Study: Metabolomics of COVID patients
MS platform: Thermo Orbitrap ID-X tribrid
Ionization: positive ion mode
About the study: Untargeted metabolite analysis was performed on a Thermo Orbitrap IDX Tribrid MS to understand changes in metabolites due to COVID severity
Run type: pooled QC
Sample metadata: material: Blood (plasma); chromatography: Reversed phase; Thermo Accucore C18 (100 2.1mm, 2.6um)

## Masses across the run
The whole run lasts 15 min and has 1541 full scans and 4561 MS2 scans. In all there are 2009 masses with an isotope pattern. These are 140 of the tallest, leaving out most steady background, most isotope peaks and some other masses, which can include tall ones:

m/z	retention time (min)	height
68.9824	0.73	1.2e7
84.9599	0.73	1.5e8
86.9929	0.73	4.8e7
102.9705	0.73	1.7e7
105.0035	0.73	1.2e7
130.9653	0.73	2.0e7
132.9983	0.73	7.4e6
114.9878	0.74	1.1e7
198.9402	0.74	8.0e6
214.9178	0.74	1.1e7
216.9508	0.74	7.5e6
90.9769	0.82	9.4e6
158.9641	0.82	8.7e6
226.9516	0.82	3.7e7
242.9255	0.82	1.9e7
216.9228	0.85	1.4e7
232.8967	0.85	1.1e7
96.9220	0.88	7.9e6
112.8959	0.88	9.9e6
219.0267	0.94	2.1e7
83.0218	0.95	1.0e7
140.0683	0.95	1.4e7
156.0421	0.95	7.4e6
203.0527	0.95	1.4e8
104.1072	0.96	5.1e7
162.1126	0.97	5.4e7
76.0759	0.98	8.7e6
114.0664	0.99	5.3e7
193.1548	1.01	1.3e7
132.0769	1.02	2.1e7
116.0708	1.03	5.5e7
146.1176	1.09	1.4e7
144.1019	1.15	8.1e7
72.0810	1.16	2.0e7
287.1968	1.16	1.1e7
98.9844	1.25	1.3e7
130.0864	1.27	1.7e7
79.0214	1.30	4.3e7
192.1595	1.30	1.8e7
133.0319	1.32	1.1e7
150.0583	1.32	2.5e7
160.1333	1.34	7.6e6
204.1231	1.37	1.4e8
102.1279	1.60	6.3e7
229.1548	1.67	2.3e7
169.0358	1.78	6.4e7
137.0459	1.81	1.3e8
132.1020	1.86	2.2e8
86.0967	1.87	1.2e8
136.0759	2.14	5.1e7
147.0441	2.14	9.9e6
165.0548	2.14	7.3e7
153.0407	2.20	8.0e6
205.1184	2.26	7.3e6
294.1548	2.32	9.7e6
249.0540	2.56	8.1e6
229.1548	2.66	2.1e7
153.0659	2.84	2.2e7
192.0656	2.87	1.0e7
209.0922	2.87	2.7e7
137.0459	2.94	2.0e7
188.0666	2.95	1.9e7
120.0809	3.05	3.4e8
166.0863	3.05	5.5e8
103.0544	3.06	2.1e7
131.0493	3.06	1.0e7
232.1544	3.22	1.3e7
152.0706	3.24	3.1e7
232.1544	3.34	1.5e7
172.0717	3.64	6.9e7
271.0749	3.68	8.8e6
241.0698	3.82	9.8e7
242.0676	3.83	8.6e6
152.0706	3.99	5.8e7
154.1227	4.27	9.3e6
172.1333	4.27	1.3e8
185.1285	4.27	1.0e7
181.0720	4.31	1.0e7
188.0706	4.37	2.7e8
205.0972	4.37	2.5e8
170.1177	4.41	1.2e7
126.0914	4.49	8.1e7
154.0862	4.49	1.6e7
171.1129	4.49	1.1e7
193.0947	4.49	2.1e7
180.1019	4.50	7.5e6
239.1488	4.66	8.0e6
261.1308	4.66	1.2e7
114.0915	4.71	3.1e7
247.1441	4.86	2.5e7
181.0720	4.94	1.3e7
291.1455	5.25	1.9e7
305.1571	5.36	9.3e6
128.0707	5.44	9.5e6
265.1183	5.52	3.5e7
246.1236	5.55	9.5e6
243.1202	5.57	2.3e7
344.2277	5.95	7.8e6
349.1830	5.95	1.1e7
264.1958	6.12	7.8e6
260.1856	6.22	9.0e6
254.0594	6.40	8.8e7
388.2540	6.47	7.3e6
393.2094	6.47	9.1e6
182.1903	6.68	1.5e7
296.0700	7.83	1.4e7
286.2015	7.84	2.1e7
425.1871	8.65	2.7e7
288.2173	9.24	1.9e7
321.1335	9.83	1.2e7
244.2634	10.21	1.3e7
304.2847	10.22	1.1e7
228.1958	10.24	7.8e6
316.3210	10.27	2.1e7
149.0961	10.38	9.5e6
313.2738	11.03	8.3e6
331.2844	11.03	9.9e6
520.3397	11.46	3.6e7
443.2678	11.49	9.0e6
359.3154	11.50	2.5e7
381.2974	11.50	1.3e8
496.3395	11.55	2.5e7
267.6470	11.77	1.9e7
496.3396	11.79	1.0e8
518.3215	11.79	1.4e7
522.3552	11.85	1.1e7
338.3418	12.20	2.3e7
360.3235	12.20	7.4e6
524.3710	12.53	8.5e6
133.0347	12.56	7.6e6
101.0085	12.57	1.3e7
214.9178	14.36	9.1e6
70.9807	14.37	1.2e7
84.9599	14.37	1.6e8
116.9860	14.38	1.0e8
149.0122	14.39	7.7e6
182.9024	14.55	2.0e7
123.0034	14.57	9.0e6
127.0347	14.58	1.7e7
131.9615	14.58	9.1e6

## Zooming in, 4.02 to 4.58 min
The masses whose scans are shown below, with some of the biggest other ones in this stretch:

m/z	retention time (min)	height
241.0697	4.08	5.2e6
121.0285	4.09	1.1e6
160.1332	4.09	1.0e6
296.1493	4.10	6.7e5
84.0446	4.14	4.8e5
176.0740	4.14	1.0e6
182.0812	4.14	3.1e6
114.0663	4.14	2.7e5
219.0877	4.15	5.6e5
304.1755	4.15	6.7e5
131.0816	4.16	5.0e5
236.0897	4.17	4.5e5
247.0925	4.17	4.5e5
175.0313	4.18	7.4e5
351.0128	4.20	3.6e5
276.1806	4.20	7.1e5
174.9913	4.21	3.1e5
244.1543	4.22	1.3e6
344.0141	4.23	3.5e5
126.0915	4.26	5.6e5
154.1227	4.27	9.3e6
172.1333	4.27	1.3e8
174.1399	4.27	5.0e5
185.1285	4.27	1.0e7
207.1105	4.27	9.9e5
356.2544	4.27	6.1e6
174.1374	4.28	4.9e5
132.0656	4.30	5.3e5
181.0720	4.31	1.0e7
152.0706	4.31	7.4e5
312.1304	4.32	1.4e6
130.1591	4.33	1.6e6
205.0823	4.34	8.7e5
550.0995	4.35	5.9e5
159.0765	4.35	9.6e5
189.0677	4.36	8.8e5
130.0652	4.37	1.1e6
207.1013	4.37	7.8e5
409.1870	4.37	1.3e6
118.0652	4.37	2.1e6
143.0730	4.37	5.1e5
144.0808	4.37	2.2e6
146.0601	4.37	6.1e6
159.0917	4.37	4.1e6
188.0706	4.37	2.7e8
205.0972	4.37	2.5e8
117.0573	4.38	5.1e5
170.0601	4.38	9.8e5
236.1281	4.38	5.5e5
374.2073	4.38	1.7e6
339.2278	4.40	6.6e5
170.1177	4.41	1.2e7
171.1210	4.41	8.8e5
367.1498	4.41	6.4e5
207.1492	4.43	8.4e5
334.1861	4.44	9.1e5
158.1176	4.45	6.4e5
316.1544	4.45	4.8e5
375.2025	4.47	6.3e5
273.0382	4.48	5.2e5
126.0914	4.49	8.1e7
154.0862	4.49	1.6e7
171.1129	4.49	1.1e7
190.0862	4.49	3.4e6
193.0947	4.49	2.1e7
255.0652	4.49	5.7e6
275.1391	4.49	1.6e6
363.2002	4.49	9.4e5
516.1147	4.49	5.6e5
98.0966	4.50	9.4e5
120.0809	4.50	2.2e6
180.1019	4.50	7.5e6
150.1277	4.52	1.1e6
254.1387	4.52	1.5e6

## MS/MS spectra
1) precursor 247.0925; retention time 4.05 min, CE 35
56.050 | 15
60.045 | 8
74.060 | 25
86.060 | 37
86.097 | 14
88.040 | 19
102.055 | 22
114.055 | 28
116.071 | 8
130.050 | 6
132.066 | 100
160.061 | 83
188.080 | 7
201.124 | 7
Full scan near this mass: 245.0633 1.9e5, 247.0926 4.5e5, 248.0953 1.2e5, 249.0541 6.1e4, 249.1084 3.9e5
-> Small ions: 160.061 C6H10NO4+, 132.066 C5H10NO3+, 130.050 C5H8NO3+, 116.071 C5H10NO2+, 114.055 C5H8NO2+, 102.055 C4H8NO2+, 88.040 C3H6NO2+, 86.097 C5H12N+, 86.060 C4H8NO+, 74.060 C3H8NO+, 60.045 C2H6NO+, 56.050 C3H6N+.

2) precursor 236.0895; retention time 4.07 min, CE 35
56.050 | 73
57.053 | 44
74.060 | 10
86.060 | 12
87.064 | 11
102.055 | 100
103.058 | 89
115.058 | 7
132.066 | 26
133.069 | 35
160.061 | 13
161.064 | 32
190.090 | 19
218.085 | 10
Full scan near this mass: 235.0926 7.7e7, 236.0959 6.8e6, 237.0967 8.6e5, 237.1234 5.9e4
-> Small ions: 160.061 C6H10NO4+, 132.066 C5H10NO3+, 102.055 C4H8NO2+, 86.060 C4H8NO+, 74.060 C3H8NO+, 56.050 C3H6N+. The spectrum may be mixed.

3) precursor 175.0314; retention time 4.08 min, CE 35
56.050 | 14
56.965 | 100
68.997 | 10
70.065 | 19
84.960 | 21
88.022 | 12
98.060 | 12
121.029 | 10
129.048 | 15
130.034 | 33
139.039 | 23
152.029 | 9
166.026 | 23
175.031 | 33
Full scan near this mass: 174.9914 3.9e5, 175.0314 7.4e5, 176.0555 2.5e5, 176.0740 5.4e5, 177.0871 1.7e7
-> Small ions: 98.060 C5H8NO+.

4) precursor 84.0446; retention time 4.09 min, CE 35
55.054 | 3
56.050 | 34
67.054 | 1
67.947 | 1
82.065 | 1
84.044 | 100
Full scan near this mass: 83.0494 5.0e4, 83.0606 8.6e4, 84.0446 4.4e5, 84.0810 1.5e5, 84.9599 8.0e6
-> Ion C4H6NO+, likely [M+H]+ of C4H5NO; structure open. (p = 0.80).
Peak formulas, by exact mass:
  56.050 C3H6N+ (CO lost)
  84.044 C4H6NO+ (precursor)

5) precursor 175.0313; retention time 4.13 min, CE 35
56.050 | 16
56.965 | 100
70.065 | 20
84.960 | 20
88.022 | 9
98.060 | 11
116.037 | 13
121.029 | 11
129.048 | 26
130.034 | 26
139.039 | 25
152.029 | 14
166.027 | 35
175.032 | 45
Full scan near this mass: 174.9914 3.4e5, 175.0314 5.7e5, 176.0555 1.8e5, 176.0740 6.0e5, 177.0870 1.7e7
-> Small ions: 98.060 C5H8NO+.

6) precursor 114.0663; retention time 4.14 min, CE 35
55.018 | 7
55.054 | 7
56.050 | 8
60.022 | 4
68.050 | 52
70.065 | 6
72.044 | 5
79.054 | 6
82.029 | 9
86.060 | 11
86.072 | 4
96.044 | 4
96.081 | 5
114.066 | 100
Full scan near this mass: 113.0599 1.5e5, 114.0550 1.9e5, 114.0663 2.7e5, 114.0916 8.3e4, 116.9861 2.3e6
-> Ion C4H8N3O+, likely [M+H]+ of C4H7N3O; structure open. The spectrum may be mixed.

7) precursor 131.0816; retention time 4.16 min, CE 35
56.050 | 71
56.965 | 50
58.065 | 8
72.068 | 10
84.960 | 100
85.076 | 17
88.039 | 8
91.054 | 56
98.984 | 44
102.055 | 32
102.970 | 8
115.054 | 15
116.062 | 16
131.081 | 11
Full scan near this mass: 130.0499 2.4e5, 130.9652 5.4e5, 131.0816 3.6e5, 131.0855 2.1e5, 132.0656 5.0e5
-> Ion C5H11N2O2+, likely [M+H]+ of C5H10N2O2; structure open. Some main peaks are unassigned, so the spectrum may be mixed. The spectrum may be mixed.

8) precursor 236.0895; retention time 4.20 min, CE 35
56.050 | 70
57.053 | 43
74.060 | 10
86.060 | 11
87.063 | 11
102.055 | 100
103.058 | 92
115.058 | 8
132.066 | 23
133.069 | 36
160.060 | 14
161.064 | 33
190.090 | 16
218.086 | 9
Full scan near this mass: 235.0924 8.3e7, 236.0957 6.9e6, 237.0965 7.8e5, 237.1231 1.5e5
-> Small ions: 160.060 C6H10NO4+, 132.066 C5H10NO3+, 102.055 C4H8NO2+, 86.060 C4H8NO+, 74.060 C3H8NO+, 56.050 C3H6N+. The spectrum may be mixed.

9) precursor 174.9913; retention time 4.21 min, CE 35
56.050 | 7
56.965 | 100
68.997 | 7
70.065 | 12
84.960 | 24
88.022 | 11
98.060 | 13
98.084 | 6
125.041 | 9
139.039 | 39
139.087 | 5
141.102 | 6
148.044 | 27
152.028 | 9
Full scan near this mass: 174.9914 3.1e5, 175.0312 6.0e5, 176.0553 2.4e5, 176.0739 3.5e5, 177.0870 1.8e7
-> Probably not a sample metabolite as such: calcium adduct ion, CaC4H7O5+. (p = 0.53) The spectrum may be mixed.

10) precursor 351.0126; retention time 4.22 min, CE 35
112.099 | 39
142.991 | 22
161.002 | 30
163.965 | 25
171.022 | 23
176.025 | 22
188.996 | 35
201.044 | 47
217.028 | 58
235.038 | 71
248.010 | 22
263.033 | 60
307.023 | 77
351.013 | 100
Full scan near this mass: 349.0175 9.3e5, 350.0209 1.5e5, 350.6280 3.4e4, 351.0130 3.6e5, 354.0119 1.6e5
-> Losses from the precursor: CO2 to 307.023. Ranked ion formulas (unconfirmed): C10H11N2O10S+ 0.25.

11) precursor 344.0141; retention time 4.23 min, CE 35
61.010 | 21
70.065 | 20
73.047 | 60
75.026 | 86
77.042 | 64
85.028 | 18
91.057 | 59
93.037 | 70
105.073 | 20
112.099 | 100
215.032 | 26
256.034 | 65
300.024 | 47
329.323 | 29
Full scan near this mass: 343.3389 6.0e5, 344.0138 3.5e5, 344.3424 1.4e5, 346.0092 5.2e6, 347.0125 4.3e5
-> Losses from the precursor: CO2 to 300.024. Small ions: 85.028 C4H5O2+, 70.065 C4H8N+. Possible markers: 70.065 (proline immonium). The spectrum may be mixed.

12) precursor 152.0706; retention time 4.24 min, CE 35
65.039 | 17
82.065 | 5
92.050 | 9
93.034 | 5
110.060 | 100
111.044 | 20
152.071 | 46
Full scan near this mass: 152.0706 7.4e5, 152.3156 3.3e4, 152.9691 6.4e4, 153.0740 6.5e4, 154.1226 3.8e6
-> Tentatively Acetaminophen, CC(=O)Nc1ccc(O)cc1 (C8H9NO2, [M+H]+). (p = 0.58).
Candidates for C8H9NO2 [M+H]+, with the chance of each:
  Acetaminophen, CC(=O)Nc1ccc(O)cc1 58%
  something else 42%
Peak formulas, by exact mass:
  65.039 C5H5+ (C3H5NO2 lost)
  82.065 C5H8N+ (C3H2O2 lost)
  92.050 C6H6N+ (C2H4O2 lost)
  93.034 C6H5O+ (C2H5NO lost)
  110.060 C6H8NO+ (C2H2O lost)
  111.044 C6H7O2+ (C2H3N lost)
  152.071 C8H10NO2+ (precursor)

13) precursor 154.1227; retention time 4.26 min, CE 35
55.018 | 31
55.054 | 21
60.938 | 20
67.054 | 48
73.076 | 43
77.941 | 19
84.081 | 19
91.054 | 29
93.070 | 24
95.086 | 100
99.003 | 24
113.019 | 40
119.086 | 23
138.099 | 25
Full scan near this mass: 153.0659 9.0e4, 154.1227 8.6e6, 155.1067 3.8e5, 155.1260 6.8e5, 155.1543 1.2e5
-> Ion formula C9H16NO+; adduct and structure open. (p = 1.00).
Candidates for C9H17NO2 [M+H-H2O]+, with the chance of each:
  gabapentin, NCC1(CC(=O)O)CCCCC1 17%
  something else 83%
Peak formulas, by exact mass:
  55.018 C3H3O+ (C6H13N lost)
  55.054 C4H7+ (C5H9NO lost)
  67.054 C5H7+ (C4H9NO lost)
  84.081 C5H10N+ (C4H6O lost)
  91.054 C7H7+
  93.070 C7H9+ (C2H7NO lost)
  95.086 C7H11+ (C2H5NO lost)
  119.086 C9H11+ (H2O + NH3 lost)

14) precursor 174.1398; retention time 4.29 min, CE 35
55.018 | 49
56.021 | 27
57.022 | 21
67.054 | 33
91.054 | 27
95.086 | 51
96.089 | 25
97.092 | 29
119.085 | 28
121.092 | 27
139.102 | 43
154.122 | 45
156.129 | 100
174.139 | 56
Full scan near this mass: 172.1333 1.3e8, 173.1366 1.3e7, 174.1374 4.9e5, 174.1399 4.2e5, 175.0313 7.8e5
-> Best ion formula, uncertain: C9H18NO2+. The selected precursor is its M+2 isotope peak. The spectrum may be mixed.

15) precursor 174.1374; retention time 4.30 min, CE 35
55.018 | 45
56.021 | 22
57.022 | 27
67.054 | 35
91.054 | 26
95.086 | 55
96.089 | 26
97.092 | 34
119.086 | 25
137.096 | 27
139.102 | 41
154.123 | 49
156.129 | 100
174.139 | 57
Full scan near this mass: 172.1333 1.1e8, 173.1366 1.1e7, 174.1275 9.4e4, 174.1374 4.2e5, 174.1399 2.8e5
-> Small ions: 95.086 C7H11+. The spectrum may be mixed.

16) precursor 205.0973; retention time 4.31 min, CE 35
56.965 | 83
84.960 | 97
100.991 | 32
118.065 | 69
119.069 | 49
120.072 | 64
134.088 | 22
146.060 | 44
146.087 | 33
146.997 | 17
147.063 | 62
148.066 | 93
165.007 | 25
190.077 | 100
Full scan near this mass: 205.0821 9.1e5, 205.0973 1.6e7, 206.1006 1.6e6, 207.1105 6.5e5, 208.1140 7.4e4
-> Ion formula C11H13N2O2+; adduct and structure open. Some main peaks are unassigned, so the spectrum may be mixed.

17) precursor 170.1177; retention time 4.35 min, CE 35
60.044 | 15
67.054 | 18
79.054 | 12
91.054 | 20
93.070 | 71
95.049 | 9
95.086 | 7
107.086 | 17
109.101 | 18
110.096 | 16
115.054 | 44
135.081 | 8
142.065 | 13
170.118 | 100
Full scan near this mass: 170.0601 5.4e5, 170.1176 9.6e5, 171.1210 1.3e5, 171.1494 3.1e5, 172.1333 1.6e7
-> Ion formula C9H16NO2+; adduct and structure open. (p = 1.00).
Peak formulas, by exact mass:
  60.044 C2H6NO+
  67.054 C5H7+
  79.054 C6H7+ (C3H9NO2 lost)
  91.054 C7H7+
  93.070 C7H9+ (C2H7NO2 lost)
  95.049 C6H7O+ (C3H9NO lost)
  95.086 C7H11+ (C2H5NO2 lost)
  107.086 C8H11+ (CH5NO2 lost)
  109.101 C8H13+ (CH3NO2 lost)
  110.096 C7H12N+ (C2H4O2 lost)
  135.081 C9H11O+ (H2O + NH3 lost)
  170.118 C9H16NO2+ (precursor)

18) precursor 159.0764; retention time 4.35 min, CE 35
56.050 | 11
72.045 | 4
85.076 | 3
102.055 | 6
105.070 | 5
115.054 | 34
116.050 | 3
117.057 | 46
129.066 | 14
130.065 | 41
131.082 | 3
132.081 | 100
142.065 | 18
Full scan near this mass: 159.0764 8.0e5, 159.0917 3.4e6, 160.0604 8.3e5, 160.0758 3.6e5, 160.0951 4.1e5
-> Ion formula C6H11N2O3+; adduct and structure open. A better scan would help confirm this. Some main peaks are unassigned, so the spectrum may be mixed. The spectrum may be mixed.

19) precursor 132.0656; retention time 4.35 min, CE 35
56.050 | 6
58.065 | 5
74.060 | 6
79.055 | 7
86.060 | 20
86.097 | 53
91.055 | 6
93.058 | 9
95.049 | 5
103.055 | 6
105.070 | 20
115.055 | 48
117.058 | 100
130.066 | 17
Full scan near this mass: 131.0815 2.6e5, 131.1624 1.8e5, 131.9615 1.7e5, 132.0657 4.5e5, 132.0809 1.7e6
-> Ion formula C5H10NO3+; adduct and structure open. A better scan would help confirm this. Some main peaks are unassigned, so the spectrum may be mixed. The spectrum may be mixed.

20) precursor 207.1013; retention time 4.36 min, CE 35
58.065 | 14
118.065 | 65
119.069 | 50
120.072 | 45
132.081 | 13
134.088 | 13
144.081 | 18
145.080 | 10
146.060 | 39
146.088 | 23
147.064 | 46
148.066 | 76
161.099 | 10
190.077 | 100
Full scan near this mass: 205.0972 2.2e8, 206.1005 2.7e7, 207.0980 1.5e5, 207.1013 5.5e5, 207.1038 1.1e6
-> Small ions: 144.081 C10H10N+, 132.081 C9H10N+, 58.065 C3H8N+.

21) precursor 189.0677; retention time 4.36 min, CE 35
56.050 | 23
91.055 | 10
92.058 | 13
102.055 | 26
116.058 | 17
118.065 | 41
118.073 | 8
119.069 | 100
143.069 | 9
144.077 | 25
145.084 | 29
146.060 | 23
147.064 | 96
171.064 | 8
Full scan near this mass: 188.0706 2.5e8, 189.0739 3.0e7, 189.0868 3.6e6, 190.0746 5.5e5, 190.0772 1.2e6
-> Small ions: 118.065 C8H8N+, 102.055 C4H8NO2+, 91.055 C7H7+, 56.050 C3H6N+. The spectrum may be mixed.

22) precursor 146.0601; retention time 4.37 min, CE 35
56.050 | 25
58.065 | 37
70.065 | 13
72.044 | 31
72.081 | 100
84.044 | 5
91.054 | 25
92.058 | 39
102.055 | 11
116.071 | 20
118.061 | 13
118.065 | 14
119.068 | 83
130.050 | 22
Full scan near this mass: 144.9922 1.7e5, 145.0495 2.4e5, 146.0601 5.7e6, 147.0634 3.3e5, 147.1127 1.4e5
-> Appears at about the same time as scan 16, which has this ion among its fragments, so it may be a piece broken off in the ion source. Going by this scan only: Best ion formula, uncertain: C9H8NO+. Possibly formed in the source. Some main peaks are unassigned, so the spectrum may be mixed.

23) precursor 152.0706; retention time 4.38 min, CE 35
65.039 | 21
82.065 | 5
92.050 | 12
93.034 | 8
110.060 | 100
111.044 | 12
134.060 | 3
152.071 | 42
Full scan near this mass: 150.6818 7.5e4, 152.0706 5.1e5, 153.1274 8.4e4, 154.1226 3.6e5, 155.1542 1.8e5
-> [M+H]+ of C8H9NO2: Acetaminophen, CC(=O)Nc1ccc(O)cc1. (p = 0.90).
Candidates for C8H9NO2 [M+H]+, with the chance of each:
  Acetaminophen, CC(=O)Nc1ccc(O)cc1 90%
  something else 10%
Peak formulas, by exact mass:
  65.039 C5H5+ (C3H5NO2 lost)
  82.065 C5H8N+ (C3H2O2 lost)
  92.050 C6H6N+ (C2H4O2 lost)
  93.034 C6H5O+ (*c1ccc(O)cc1)
  110.060 C6H8NO+ (C2H2O lost)
  111.044 C6H7O2+ (C2H3N lost)
  152.071 C8H10NO2+ (precursor)

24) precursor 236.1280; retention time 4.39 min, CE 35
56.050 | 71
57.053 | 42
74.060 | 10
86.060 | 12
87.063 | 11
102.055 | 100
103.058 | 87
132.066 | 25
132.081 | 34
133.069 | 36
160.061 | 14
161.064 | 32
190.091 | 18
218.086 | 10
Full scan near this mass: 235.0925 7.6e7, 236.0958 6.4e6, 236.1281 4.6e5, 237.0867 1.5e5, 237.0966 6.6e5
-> Best ion formula, uncertain: C13H18NO3+. (p = 0.80) The spectrum may be mixed.
Peak formulas, by exact mass:
  56.050 C3H6N+
  74.060 C3H8NO+
  86.060 C4H8NO+
  102.055 C4H8NO2+
  132.066 C5H10NO3+
  132.081 C9H10N+

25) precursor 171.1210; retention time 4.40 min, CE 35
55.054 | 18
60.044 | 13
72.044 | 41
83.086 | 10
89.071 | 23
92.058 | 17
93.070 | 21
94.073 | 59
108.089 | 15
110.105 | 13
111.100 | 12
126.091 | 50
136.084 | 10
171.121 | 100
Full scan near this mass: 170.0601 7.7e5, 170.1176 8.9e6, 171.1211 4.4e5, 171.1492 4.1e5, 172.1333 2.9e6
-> Ion C9H16NO2+, likely [M+H]+ of C9H15NO2; structure open. The selected precursor is its M+1 isotope peak. (p = 0.91) The spectrum may be mixed.

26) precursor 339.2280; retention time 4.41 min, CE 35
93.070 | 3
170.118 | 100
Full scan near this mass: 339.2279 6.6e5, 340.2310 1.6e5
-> Ion formula C18H31N2O4+; adduct and structure open. (p = 0.99).
Peak formulas, by exact mass:
  170.118 C9H16NO2+

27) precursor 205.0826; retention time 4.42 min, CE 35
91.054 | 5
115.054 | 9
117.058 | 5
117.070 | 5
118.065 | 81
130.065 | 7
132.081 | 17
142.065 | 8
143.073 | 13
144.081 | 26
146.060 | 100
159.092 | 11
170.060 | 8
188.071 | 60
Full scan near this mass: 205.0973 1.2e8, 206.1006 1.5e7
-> Best ion formula, uncertain: C7H13N2O5+. A better scan would help confirm this. Some main peaks are unassigned, so the spectrum may be mixed. The spectrum may be mixed.

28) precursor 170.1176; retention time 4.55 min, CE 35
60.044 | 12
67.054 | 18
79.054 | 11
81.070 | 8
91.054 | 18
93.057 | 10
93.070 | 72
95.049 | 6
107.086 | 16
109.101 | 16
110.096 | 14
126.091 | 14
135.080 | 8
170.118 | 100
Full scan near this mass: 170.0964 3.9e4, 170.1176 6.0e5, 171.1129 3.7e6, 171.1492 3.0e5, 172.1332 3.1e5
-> Ion formula C9H16NO2+; adduct and structure open. (p = 1.00).
Peak formulas, by exact mass:
  60.044 C2H6NO+
  67.054 C5H7+
  79.054 C6H7+ (C3H9NO2 lost)
  81.070 C6H9+ (C3H7NO2 lost)
  91.054 C7H7+
  93.057 C6H7N+•
  93.070 C7H9+ (C2H7NO2 lost)
  95.049 C6H7O+ (C3H9NO lost)
  107.086 C8H11+ (CH5NO2 lost)
  109.101 C8H13+ (CH3NO2 lost)
  110.096 C7H12N+ (C2H4O2 lost)
  126.091 C7H12NO+ (C2H4O lost)
  135.080 C9H11O+ (H2O + NH3 lost)
  170.118 C9H16NO2+ (precursor)

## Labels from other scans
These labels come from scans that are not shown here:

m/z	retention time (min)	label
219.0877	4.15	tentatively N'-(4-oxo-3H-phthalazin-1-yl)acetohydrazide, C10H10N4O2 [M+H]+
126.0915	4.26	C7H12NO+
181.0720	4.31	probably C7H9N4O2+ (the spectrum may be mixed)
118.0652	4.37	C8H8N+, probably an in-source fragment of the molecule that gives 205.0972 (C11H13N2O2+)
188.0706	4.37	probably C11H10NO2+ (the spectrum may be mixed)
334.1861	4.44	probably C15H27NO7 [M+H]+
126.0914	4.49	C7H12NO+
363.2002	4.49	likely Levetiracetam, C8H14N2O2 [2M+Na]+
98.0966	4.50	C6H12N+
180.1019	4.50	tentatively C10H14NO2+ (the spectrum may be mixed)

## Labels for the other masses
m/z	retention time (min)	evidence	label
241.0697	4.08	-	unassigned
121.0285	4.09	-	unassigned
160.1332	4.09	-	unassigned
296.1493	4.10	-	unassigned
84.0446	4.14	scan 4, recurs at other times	probably C4H5NO [M+H]+ (perhaps background, or a peak's tail)
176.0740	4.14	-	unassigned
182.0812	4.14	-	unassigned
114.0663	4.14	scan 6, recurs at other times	probably C4H7N3O [M+H]+ (the spectrum may be mixed) (perhaps background, or a peak's tail)
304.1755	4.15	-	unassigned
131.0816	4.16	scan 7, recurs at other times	probably C5H10N2O2 [M+H]+ (the spectrum may be mixed) (perhaps background, or a peak's tail)
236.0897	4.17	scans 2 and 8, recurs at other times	unassigned (perhaps background, or a peak's tail)
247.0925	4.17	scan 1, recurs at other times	unassigned (perhaps background, or a peak's tail)
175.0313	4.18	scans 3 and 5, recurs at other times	unassigned (perhaps background, or a peak's tail)
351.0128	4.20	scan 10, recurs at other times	unassigned (perhaps background, or a peak's tail)
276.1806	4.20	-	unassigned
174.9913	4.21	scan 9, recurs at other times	probably a calcium adduct ion (perhaps background, or a peak's tail)
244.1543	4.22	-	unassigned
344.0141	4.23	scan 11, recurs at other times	unassigned (perhaps background, or a peak's tail)
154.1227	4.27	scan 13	C9H16NO+
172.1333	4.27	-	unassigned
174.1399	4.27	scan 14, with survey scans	probably an isotope peak of 172.1333
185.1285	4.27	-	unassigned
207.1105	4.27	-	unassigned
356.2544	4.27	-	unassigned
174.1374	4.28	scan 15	unassigned
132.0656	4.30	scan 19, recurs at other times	probably C5H10NO3+ (the spectrum may be mixed) (perhaps background, or a peak's tail)
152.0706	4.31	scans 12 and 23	Acetaminophen, C8H9NO2 [M+H]+
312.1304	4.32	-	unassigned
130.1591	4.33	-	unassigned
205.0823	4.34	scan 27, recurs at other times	tentatively C7H13N2O5+ (the spectrum may be mixed) (perhaps background, or a peak's tail)
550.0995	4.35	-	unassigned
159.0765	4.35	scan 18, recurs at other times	probably C6H11N2O3+ (the spectrum may be mixed) (perhaps background, or a peak's tail)
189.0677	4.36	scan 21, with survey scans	probably an isotope peak of 188.0706
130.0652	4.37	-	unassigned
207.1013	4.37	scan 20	unassigned
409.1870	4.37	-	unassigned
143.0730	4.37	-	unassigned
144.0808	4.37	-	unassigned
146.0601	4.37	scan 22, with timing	C9H8NO+, probably an in-source fragment of the molecule that gives 205.0972 (C11H13N2O2+)
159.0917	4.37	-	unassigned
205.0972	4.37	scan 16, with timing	probably [M+NH4]+ of the molecule that gives 188.0706 (C11H9NO2)
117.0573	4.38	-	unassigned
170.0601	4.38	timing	probably [M+H-H2O]+ of the molecule that gives 188.0706 (C11H9NO2)
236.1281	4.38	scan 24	tentatively C13H18NO3+ (the spectrum may be mixed)
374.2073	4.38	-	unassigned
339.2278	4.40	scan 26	C18H31N2O4+
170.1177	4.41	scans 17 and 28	C9H16NO2+
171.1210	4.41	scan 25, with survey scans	probably an isotope peak of 170.1177
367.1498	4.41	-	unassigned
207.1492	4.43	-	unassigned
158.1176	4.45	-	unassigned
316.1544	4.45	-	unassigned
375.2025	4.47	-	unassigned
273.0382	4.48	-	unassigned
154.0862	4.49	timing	probably [M+H-NH3]+ of the molecule that gives 363.2002 (likely Levetiracetam)
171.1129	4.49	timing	probably [M+H]+ of the molecule that gives 363.2002 (likely Levetiracetam)
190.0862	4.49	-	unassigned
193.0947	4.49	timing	probably [M+Na]+ of the molecule that gives 363.2002 (likely Levetiracetam)
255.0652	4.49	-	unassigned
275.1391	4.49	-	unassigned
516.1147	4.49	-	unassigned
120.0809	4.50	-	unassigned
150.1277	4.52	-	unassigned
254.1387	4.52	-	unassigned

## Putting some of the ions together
- At 4.37 min, 3 masses probably come from one molecule, C11H9NO2: 188.0706 [M+H]+, 205.0972 [M+NH4]+ and 170.0601 [M+H-H2O]+.
- At 4.49 min, 4 masses probably come from one molecule, likely Levetiracetam (C8H14N2O2): 363.2002 [2M+Na]+, 171.1129 [M+H]+, 193.0947 [M+Na]+ and 154.0862 [M+H-NH3]+.